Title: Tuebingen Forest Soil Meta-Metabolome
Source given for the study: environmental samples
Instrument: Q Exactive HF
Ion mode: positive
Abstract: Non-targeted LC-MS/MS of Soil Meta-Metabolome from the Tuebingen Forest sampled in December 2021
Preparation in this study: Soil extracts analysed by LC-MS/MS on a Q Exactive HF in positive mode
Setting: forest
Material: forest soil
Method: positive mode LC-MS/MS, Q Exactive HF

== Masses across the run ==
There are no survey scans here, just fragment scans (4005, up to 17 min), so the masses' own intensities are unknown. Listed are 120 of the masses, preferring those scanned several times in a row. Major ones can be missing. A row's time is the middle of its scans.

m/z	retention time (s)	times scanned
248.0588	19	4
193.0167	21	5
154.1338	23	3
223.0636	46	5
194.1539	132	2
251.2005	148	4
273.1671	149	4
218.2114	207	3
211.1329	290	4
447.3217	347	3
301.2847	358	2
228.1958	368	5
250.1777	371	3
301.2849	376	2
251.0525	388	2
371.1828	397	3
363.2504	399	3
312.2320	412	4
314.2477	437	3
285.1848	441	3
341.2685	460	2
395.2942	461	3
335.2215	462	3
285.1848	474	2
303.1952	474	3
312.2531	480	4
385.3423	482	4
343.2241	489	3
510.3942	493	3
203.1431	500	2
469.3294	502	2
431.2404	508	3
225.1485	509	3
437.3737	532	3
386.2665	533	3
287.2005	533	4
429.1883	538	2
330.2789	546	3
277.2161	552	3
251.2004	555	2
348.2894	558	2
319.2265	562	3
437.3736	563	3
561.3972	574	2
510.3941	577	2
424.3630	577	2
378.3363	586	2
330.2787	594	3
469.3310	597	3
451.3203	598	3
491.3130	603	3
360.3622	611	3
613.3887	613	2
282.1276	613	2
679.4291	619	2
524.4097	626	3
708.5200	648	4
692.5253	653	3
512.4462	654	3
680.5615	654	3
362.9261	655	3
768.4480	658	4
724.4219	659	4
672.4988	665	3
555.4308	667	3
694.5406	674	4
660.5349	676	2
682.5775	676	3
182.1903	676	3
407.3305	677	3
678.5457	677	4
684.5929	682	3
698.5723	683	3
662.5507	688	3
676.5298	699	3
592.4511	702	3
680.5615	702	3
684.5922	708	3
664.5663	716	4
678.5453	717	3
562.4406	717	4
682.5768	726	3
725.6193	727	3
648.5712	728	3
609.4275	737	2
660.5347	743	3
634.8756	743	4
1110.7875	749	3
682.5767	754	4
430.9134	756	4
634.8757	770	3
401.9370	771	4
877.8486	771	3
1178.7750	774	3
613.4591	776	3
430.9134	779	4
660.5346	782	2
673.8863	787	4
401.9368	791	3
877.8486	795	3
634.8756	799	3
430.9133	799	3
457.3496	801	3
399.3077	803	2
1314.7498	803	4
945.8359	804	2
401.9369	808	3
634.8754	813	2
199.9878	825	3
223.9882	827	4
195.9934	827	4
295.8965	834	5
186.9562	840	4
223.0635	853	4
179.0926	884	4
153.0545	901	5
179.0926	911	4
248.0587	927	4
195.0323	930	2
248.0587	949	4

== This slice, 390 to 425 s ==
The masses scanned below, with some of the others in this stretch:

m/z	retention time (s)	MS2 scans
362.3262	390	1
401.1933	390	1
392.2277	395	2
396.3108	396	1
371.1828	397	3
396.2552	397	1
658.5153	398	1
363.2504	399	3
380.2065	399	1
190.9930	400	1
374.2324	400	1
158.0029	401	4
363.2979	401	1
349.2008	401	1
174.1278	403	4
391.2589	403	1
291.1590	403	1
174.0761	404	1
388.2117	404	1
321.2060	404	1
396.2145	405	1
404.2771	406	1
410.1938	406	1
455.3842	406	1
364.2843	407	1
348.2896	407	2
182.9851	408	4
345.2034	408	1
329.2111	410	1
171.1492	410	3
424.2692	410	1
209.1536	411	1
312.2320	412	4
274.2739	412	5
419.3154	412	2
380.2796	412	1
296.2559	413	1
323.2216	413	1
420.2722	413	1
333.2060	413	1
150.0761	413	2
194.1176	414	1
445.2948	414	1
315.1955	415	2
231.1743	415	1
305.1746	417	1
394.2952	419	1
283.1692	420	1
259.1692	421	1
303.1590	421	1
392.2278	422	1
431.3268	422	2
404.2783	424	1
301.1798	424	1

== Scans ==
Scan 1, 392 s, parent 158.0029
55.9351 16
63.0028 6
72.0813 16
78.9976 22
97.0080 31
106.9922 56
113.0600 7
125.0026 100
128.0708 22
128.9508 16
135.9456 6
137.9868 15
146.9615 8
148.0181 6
Unknown.

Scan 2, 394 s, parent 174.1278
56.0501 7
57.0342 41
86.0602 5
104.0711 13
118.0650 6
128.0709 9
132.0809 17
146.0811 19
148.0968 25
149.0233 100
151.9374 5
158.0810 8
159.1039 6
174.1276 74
Tentative composition C12H16N+. Much of the strong signal is not assigned to this ion.

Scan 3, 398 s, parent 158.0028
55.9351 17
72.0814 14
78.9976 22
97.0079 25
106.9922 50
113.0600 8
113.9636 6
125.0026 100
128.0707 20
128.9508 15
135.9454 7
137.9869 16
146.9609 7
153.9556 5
Unassigned.

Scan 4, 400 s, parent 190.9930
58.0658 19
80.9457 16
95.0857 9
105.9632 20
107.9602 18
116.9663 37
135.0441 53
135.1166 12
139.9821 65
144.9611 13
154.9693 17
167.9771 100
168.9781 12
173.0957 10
Likely inorganic or metal-containing ion. Confidence 0.80.

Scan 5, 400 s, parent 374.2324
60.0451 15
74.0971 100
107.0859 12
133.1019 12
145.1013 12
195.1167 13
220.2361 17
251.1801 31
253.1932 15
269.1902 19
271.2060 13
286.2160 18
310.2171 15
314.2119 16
The ion is C22H32NO4+. A better scan would help confirm this. Confidence 0.90.
Fragment ions:
- 314.2119 = C20H28NO2+ (C2H4O2 lost)
- 310.2171 = C21H28NO+ (CH2O2 + H2O lost)
- 286.2160 = C19H28NO+ (C3H4O3 lost)
- 271.2060 = C19H27O+ (C3H5NO3 lost)
- 269.1902 = C19H25O+ (C3H7NO3 lost)
- 251.1801 = C19H23+ (C3H9NO4 lost)
- 195.1167 = C15H15+ (C7H17NO4 lost)
- 145.1013 = C11H13+
- 107.0859 = C8H11+
- 74.0971 = C4H12N+
- 60.0451 = C2H6NO+

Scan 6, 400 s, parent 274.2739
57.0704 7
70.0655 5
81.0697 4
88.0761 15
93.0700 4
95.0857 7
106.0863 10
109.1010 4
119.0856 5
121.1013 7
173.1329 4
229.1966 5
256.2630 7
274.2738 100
The ion is C16H36NO2+. Confidence 1.00.
Fragment ions:
- 274.2738 = precursor
- 256.2630 = C16H34NO+ (H2O lost)
- 109.1010 = C8H13+
- 95.0857 = C7H11+
- 93.0700 = C7H9+
- 81.0697 = C6H9+
- 57.0704 = C4H9+

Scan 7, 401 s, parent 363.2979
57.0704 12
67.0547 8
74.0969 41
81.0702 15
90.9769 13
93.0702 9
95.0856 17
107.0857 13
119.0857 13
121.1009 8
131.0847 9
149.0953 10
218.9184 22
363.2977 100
Tentatively the lipid FA 18:1;O amide of ethylenediamine (C20H40N2O2, [M+Na]+). This ion alone may not settle the call. Confidence 0.57.
Fragment ions:
- 363.2977 = precursor
- 149.0953 = C10H13O+
- 131.0847 = C10H11+
- 119.0857 = C9H11+
- 107.0857 = C8H11+
- 95.0856 = C7H11+
- 93.0702 = C7H9+
- 81.0702 = C6H9+
- 74.0969 = C4H12N+
- 67.0547 = C5H7+
- 57.0704 = C4H9+

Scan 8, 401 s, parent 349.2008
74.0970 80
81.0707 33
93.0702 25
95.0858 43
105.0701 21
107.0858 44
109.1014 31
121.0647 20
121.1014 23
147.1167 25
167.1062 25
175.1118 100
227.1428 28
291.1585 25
Ion C20H29O5+, likely [M+H]+ of C20H28O5; structure open. Confidence 0.89.
Fragment ions:
- 291.1585 = C17H23O4+ (C3H6O lost)
- 227.1428 = C16H19O+ (C4H10O4 lost)
- 175.1118 = C12H15O+ (C8H14O4 lost)
- 167.1062 = C10H15O2+ (C10H14O3 lost)
- 147.1167 = C11H15+
- 121.0647 = C8H9O+
- 109.1014 = C8H13+
- 107.0858 = C8H11+
- 105.0701 = C8H9+
- 95.0858 = C7H11+
- 93.0702 = C7H9+
- 81.0707 = C6H9+

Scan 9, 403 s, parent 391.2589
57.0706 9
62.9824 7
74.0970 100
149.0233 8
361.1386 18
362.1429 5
Tentative composition C22H35N2O4+. Confidence 0.74.
Fragment ions:
- 149.0233 = C8H5O3+
- 74.0970 = C4H12N+
- 57.0706 = C4H9+

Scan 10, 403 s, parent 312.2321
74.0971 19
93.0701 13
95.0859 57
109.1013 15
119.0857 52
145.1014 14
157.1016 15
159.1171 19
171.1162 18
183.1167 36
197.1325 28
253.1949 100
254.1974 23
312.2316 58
The ion is C21H30NO+. Confidence 0.94.
Fragment ions:
- 312.2316 = precursor
- 253.1949 = C19H25+ (C2H5NO lost)
- 197.1325 = C15H17+ (C6H13NO lost)
- 183.1167 = C14H15+ (C7H15NO lost)
- 171.1162 = C13H15+ (C8H15NO lost)
- 159.1171 = C12H15+ (C9H15NO lost)
- 157.1016 = C12H13+ (C9H17NO lost)
- 145.1014 = C11H13+ (C10H17NO lost)
- 119.0857 = C9H11+ (C12H19NO lost)
- 109.1013 = C8H13+
- 95.0859 = C7H11+
- 93.0701 = C7H9+
- 74.0971 = C4H12N+

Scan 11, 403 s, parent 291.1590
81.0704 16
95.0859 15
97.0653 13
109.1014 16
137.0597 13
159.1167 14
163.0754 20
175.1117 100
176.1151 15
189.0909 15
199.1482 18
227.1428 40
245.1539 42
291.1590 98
The ion is C17H23O4+. Confidence 1.00.
Fragment ions:
- 291.1590 = precursor
- 245.1539 = C16H21O2+ (CH2O2 lost)
- 227.1428 = C16H19O+ (CH2O2 + H2O lost)
- 199.1482 = C15H19+ (C2H4O4 lost)
- 189.0909 = C12H13O2+ (C5H10O2 lost)
- 175.1117 = C12H15O+ (C5H8O3 lost)
- 163.0754 = C10H11O2+ (C7H12O2 lost)
- 159.1167 = C12H15+ (C5H8O4 lost)
- 137.0597 = C8H9O2+ (C9H14O2 lost)
- 109.1014 = C8H13+ (C9H10O4 lost)
- 97.0653 = C6H9O+ (C11H14O3 lost)
- 95.0859 = C7H11+ (C10H12O4 lost)
- 81.0704 = C6H9+

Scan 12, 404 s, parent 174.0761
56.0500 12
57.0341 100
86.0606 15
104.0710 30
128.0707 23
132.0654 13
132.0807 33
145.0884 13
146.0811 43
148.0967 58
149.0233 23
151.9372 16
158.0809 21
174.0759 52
The ion is C7H12NO4+. Confidence 0.98.
Fragment ions:
- 174.0759 = precursor
- 146.0811 = C6H12NO3+ (CO lost)
- 132.0654 = C5H10NO3+ (C2H2O lost)
- 128.0707 = C6H10NO2+ (CH2O2 lost)
- 104.0710 = C4H10NO2+ (C3H2O2 lost)
- 86.0606 = C4H8NO+ (C3H4O3 lost)
- 57.0341 = C3H5O+ (C4H7NO3 lost)
- 56.0500 = C3H6N+ (C4H6O4 lost)

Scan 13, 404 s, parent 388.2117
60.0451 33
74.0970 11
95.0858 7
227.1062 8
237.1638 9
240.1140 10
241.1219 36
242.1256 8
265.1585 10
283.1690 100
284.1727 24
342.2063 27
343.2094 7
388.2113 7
Ion C22H30NO5+, likely [M+H]+ of C22H29NO5; structure open. Confidence 0.88. Class: Prenol lipids.
Fragment ions:
- 388.2113 = precursor
- 342.2063 = C21H28NO3+ (CH2O2 lost)
- 283.1690 = C19H23O2+ (C3H7NO3 lost)
- 265.1585 = C19H21O+ (C3H9NO4 lost)
- 241.1219 = C16H17O2+ (C6H13NO3 lost)
- 237.1638 = C18H21+ (C4H9NO5 lost)
- 227.1062 = C15H15O2+ (C7H15NO3 lost)
- 95.0858 = C7H11+
- 74.0970 = C4H12N+
- 60.0451 = C2H6NO+

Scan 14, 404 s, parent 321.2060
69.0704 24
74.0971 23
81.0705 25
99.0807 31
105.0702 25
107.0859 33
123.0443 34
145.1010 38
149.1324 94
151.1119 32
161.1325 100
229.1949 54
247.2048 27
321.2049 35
Ion C19H29O4+, likely [M+H]+ of C19H28O4; structure open. Confidence 0.93.
Fragment ions:
- 321.2049 = precursor
- 229.1949 = C17H25+ (C2H4O4 lost)
- 161.1325 = C12H17+ (C7H12O4 lost)
- 151.1119 = C10H15O+ (C9H14O3 lost)
- 149.1324 = C11H17+ (C8H12O4 lost)
- 145.1010 = C11H13+ (C8H16O4 lost)
- 123.0443 = C7H7O2+ (C12H22O2 lost)
- 107.0859 = C8H11+
- 105.0702 = C8H9+
- 99.0807 = C6H11O+
- 81.0705 = C6H9+
- 69.0704 = C5H9+

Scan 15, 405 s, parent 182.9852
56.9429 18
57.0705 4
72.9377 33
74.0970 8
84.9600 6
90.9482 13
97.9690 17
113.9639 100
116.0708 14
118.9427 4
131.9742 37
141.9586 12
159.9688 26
Likely inorganic or metal-containing ion. Confidence 0.80.

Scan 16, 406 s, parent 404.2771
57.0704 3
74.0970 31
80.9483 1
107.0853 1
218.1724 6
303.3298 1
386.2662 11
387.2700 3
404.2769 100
The ion is C22H39NNaO4+. This ion alone may not settle the call. Confidence 0.96.
Fragment ions:
- 404.2769 = precursor
- 386.2662 = C22H37NNaO3+ (H2O lost)
- 107.0853 = C8H11+
- 74.0970 = C4H12N+
- 57.0704 = C4H9+

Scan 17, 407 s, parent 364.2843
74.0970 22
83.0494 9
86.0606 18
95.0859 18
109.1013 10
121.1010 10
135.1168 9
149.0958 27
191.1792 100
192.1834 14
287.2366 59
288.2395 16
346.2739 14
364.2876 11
The ion is C22H38NO3+. Confidence 1.00.
Fragment ions:
- 364.2876 = precursor
- 346.2739 = C22H36NO2+ (H2O lost)
- 287.2366 = C20H31O+ (C2H7NO2 lost)
- 191.1792 = C14H23+ (C8H15NO3 lost)
- 149.0958 = C10H13O+
- 109.1013 = C8H13+
- 95.0859 = C7H11+
- 83.0494 = C5H7O+

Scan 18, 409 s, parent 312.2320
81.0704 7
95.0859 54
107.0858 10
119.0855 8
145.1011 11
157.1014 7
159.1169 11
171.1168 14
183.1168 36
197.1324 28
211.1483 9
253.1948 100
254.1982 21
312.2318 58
The ion is C21H30NO+. Confidence 0.94.
Fragment ions:
- 312.2318 = precursor
- 253.1948 = C19H25+ (C2H5NO lost)
- 211.1483 = C16H19+ (C5H11NO lost)
- 197.1324 = C15H17+ (C6H13NO lost)
- 183.1168 = C14H15+ (C7H15NO lost)
- 171.1168 = C13H15+ (C8H15NO lost)
- 159.1169 = C12H15+ (C9H15NO lost)
- 157.1014 = C12H13+ (C9H17NO lost)
- 145.1011 = C11H13+ (C10H17NO lost)
- 119.0855 = C9H11+ (C12H19NO lost)
- 107.0858 = C8H11+
- 95.0859 = C7H11+
- 81.0704 = C6H9+

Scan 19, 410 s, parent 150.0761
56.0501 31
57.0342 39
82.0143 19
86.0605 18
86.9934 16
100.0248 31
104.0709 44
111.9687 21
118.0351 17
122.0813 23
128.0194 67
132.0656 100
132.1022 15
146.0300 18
Ion C5H12NO4+, likely [M+H]+ of C5H11NO4; structure open. Confidence 0.94.
Fragment ions:
- 132.0656 = C5H10NO3+ (H2O lost)
- 122.0813 = C4H12NO3+ (CO lost)
- 104.0709 = C4H10NO2+ (CH2O2 lost)
- 86.0605 = C4H8NO+ (CH2O2 + H2O lost)
- 57.0342 = C3H5O+ (C2H7NO3 lost)
- 56.0501 = C3H6N+ (C2H6O4 lost)

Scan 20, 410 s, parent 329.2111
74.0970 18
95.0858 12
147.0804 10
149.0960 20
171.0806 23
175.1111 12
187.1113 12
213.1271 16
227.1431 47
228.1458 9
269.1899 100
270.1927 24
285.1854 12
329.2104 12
The ion is C21H29O3+. Confidence 1.00.
Fragment ions:
- 329.2104 = precursor
- 285.1854 = C19H25O2+ (C2H4O lost)
- 269.1899 = C19H25O+ (C2H4O2 lost)
- 227.1431 = C16H19O+ (C5H10O2 lost)
- 213.1271 = C15H17O+ (C6H12O2 lost)
- 187.1113 = C13H15O+ (C8H14O2 lost)
- 175.1111 = C12H15O+ (C9H14O2 lost)
- 171.0806 = C12H11O+ (C9H18O2 lost)
- 149.0960 = C10H13O+ (C11H16O2 lost)
- 147.0804 = C10H11O+ (C11H18O2 lost)
- 95.0858 = C7H11+

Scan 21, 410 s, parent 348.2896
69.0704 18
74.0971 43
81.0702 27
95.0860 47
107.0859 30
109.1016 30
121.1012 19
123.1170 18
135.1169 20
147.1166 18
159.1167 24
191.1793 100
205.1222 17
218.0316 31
The ion is C22H38NO2+. Confidence 0.96.
Fragment ions:
- 205.1222 = C13H17O2+ (C9H21N lost)
- 191.1793 = C14H23+ (C8H15NO2 lost)
- 159.1167 = C12H15+ (C10H23NO2 lost)
- 147.1166 = C11H15+
- 123.1170 = C9H15+
- 109.1016 = C8H13+
- 107.0859 = C8H11+
- 95.0860 = C7H11+
- 81.0702 = C6H9+
- 74.0971 = C4H12N+
- 69.0704 = C5H9+

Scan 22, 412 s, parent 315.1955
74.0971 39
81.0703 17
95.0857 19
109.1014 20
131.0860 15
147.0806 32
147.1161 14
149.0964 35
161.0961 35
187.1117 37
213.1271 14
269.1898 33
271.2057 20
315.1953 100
The ion is C20H27O3+. Confidence 1.00.
Fragment ions:
- 315.1953 = precursor
- 271.2057 = C19H27O+ (CO2 lost)
- 269.1898 = C19H25O+ (CH2O2 lost)
- 213.1271 = C15H17O+ (C5H10O2 lost)
- 187.1117 = C13H15O+ (C7H12O2 lost)
- 161.0961 = C11H13O+ (C9H14O2 lost)
- 149.0964 = C10H13O+ (C10H14O2 lost)
- 147.1161 = C11H15+ (C9H12O3 lost)
- 147.0806 = C10H11O+ (C10H16O2 lost)
- 131.0860 = C10H11+ (C10H16O3 lost)
- 109.1014 = C8H13+
- 95.0857 = C7H11+
- 81.0703 = C6H9+
Candidates for C20H26O3 [M+H]+, with the chance of each:
- 12-Oxograndiflorenic acid, C=C1CC23CCC4C(C)(C(=O)O)CCCC4(C)C2=CC(=O)C1C3: 0.06
- CC(C)c1ccc2c(c1)C(=O)CC1C(C)(C(=O)O)CCCC21C: 0.05
- C=CC1(C)C=C2CCC3C(C)(C(=O)O)CCCC3(C)C2=CC1=O (in silico): 0.05
- not listed: 0.84

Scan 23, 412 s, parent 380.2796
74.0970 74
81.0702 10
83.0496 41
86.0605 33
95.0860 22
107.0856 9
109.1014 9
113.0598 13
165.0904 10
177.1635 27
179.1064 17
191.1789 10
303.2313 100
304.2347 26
The ion is C22H38NO4+. Confidence 1.00.
Fragment ions:
- 303.2313 = C20H31O2+ (C2H7NO2 lost)
- 191.1789 = C14H23+ (C8H15NO4 lost)
- 179.1064 = C11H15O2+
- 177.1635 = C13H21+
- 165.0904 = C10H13O2+
- 113.0598 = C6H9O2+
- 109.1014 = C8H13+
- 107.0856 = C8H11+
- 95.0860 = C7H11+
- 83.0496 = C5H7O+
- 81.0702 = C6H9+

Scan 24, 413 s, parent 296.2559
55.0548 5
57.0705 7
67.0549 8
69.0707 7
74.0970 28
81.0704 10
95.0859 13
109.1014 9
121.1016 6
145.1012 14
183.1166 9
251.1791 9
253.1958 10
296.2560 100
The ion is C16H35NNaO2+. This ion alone may not settle the call. Confidence 0.98.
Fragment ions:
- 296.2560 = precursor
- 109.1014 = C8H13+
- 95.0859 = C7H11+
- 81.0704 = C6H9+
- 74.0970 = C4H12N+
- 69.0707 = C5H9+
- 67.0549 = C5H7+
- 57.0705 = C4H9+
- 55.0548 = C4H7+

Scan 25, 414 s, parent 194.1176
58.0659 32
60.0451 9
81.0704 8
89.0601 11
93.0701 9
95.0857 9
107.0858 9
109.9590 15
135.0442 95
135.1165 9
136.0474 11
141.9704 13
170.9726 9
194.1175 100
The ion is C11H16NO2+. Confidence 0.96.
Fragment ions:
- 194.1175 = precursor
- 135.0442 = C8H7O2+ (C3H9N lost)
- 107.0858 = C8H11+ (C3H5NO2 lost)
- 95.0857 = C7H11+ (C4H5NO2 lost)
- 93.0701 = C7H9+ (C4H7NO2 lost)
- 81.0704 = C6H9+ (C5H7NO2 lost)
- 60.0451 = C2H6NO+ (C9H10O lost)
- 58.0659 = C3H8N+ (C8H8O2 lost)

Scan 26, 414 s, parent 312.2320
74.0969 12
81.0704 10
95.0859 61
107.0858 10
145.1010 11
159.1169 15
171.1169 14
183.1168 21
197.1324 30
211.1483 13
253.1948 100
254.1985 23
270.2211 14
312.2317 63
The ion is C21H30NO+. This ion alone may not settle the call. Confidence 0.98.
Fragment ions:
- 312.2317 = precursor
- 270.2211 = C19H28N+ (C2H2O lost)
- 253.1948 = C19H25+ (C2H5NO lost)
- 211.1483 = C16H19+ (C5H11NO lost)
- 197.1324 = C15H17+ (C6H13NO lost)
- 183.1168 = C14H15+ (C7H15NO lost)
- 171.1169 = C13H15+ (C8H15NO lost)
- 159.1169 = C12H15+ (C9H15NO lost)
- 145.1010 = C11H13+ (C10H17NO lost)
- 107.0858 = C8H11+
- 95.0859 = C7H11+
- 81.0704 = C6H9+
- 74.0969 = C4H12N+

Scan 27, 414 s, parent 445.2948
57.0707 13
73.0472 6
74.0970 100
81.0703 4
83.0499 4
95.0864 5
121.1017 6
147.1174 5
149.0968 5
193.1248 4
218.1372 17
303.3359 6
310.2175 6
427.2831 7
Tentative composition C27H41O5+. This ion alone may not settle the call. Much of the strong signal is not assigned to this ion.

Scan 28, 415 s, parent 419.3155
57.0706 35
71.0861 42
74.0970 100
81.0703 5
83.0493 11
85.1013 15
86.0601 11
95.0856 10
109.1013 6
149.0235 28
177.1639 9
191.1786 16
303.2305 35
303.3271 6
Ion C26H43O4+, likely [M+H]+ of C26H42O4; structure open.

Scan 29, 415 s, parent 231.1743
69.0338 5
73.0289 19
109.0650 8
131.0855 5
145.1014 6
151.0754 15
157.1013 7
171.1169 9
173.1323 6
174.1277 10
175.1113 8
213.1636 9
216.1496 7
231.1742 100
The ion is C16H23O+. Confidence 0.95.
Fragment ions:
- 231.1742 = precursor
- 213.1636 = C16H21+ (H2O lost)
- 175.1113 = C12H15O+ (C4H8 lost)
- 173.1323 = C13H17+ (C3H6O lost)
- 171.1169 = C13H15+ (C3H8O lost)
- 157.1013 = C12H13+ (C4H10O lost)
- 145.1014 = C11H13+ (C5H10O lost)
- 131.0855 = C10H11+ (C6H12O lost)
- 109.0650 = C7H9O+ (C9H14 lost)
- 69.0338 = C4H5O+ (C12H18 lost)

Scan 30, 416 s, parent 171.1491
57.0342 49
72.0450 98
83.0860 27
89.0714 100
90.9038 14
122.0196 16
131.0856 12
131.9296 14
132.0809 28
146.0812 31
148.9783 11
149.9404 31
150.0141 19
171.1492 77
Ion C9H19N2O+, likely [M+H]+ of C9H18N2O; structure open. Confidence 0.72.
Fragment ions:
- 171.1492 = precursor
- 89.0714 = C3H9N2O+ (C6H10 lost)
- 83.0860 = C6H11+ (C3H8N2O lost)
- 72.0450 = C3H6NO+ (C6H13N lost)
- 57.0342 = C3H5O+ (C6H14N2 lost)

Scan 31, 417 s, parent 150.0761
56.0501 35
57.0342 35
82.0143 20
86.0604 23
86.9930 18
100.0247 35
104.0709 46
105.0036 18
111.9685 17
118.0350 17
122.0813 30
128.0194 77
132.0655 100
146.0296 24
Ion C5H12NO4+, likely [M+H]+ of C5H11NO4; structure open. Much of the strong signal is not assigned to this ion.

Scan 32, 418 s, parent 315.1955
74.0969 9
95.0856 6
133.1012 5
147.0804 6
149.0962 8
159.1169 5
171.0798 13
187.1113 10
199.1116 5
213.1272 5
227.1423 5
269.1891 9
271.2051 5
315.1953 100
The ion is C20H27O3+. Confidence 0.99.
Fragment ions:
- 315.1953 = precursor
- 271.2051 = C19H27O+ (CO2 lost)
- 227.1423 = C16H19O+ (C4H8O2 lost)
- 213.1272 = C15H17O+ (C5H10O2 lost)
- 199.1116 = C14H15O+ (C6H12O2 lost)
- 187.1113 = C13H15O+ (C7H12O2 lost)
- 171.0798 = C12H11O+ (C8H16O2 lost)
- 159.1169 = C12H15+ (C8H12O3 lost)
- 149.0962 = C10H13O+ (C10H14O2 lost)
- 147.0804 = C10H11O+ (C10H16O2 lost)
- 95.0856 = C7H11+
Candidates, with the chance of each:
- CC(C)c1ccc2c(c1)C(=O)CC1C(C)(C(=O)O)CCCC21C as [M+H]+: 0.22
- 12-Oxograndiflorenic acid, C=C1CC23CCC4C(C)(C(=O)O)CCCC4(C)C2=CC(=O)C1C3 as [M+H]+: 0.20
- CC(C)c1ccc2c(c1)C(OO)CC1C(C)(C(=O)O)CCCC21C as [M+H-H2O]+: 0.08
- CC(C)(O)c1ccc2c(c1)C(O)CC1C(C)(C(=O)O)CCCC21C as [M+H-H2O]+: 0.07
- not listed: 0.43

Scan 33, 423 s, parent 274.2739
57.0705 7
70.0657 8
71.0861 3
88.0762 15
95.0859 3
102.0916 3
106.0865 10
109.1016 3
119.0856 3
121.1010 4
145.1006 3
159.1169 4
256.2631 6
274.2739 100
The ion is C16H36NO2+. Confidence 1.00.
Fragment ions:
- 274.2739 = precursor
- 256.2631 = C16H34NO+ (H2O lost)
- 109.1016 = C8H13+
- 95.0859 = C7H11+
- 71.0861 = C5H11+
- 57.0705 = C4H9+

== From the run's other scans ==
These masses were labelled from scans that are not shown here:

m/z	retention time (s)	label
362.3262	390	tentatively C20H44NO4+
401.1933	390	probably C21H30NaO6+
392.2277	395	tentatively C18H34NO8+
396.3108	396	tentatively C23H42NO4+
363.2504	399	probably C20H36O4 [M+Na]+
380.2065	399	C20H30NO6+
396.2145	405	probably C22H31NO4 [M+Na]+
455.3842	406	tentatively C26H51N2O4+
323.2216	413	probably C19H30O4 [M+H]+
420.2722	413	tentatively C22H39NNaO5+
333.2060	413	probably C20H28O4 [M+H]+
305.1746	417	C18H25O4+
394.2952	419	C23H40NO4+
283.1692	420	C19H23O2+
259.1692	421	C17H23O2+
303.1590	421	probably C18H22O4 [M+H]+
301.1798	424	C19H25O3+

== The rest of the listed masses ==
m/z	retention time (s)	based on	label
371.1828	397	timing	probably [M+Na]+ of the molecule that gives 349.2008 (C20H28O5)
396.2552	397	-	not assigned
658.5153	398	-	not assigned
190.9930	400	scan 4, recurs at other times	probably an inorganic or metal-containing ion (perhaps background, or a peak's tail)
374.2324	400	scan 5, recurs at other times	probably C22H32NO4+ (perhaps background, or a peak's tail)
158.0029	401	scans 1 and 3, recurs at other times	not assigned (perhaps background, or a peak's tail)
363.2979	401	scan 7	tentatively FA 18:1;O amide of ethylenediamine, C20H40N2O2 [M+Na]+
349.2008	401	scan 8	probably C20H28O5 [M+H]+
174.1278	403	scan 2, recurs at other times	tentatively C12H16N+ (the spectrum may be mixed) (perhaps background, or a peak's tail)
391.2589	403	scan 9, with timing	probably [M+NH4]+ of the molecule that gives 396.2145 (C22H31NO4)
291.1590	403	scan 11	C17H23O4+
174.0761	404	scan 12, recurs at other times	C7H12NO4+ (perhaps background, or a peak's tail)
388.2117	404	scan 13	probably C22H29NO5 [M+H]+
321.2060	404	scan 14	probably C19H28O4 [M+H]+
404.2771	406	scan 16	probably C22H39NNaO4+
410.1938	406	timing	probably [M+Na]+ of the molecule that gives 388.2117 (C22H29NO5)
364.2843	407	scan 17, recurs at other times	C22H38NO3+ (perhaps background, or a peak's tail)
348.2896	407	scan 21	C22H38NO2+
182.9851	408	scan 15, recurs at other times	probably an inorganic or metal-containing ion (perhaps background, or a peak's tail)
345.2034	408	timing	probably [M+Na]+ of the molecule that gives 323.2216 (C19H30O4)
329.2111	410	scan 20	C21H29O3+
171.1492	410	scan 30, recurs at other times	probably C9H18N2O [M+H]+ (perhaps background, or a peak's tail)
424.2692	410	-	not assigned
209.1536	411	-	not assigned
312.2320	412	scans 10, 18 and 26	C21H30NO+
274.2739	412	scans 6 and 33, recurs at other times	C16H36NO2+ (perhaps background, or a peak's tail)
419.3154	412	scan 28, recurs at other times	probably C26H42O4 [M+H]+ (perhaps background, or a peak's tail)
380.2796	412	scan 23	C22H38NO4+
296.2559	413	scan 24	probably C16H35NNaO2+
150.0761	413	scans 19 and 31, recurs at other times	probably C5H11NO4 [M+H]+ (perhaps background, or a peak's tail)
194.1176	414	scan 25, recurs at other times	C11H16NO2+ (perhaps background, or a peak's tail)
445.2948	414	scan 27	tentatively C27H41O5+ (the spectrum may be mixed)
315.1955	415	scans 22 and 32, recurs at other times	C20H27O3+ (perhaps background, or a peak's tail)
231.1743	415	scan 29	C16H23O+
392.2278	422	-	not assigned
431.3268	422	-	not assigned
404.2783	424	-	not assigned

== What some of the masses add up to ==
- At 401 s, 2 masses probably come from one molecule, C20H28O5: 349.2008 [M+H]+ and 371.1828 [M+Na]+.
- At 404 s, 2 masses probably come from one molecule, C22H29NO5: 388.2117 [M+H]+ and 410.1938 [M+Na]+.
- At 405 s, 2 masses probably come from one molecule, C22H31NO4: 396.2145 [M+Na]+ and 391.2589 [M+NH4]+.
- At 413 s, 2 masses probably come from one molecule, C19H30O4: 323.2216 [M+H]+ and 345.2034 [M+Na]+.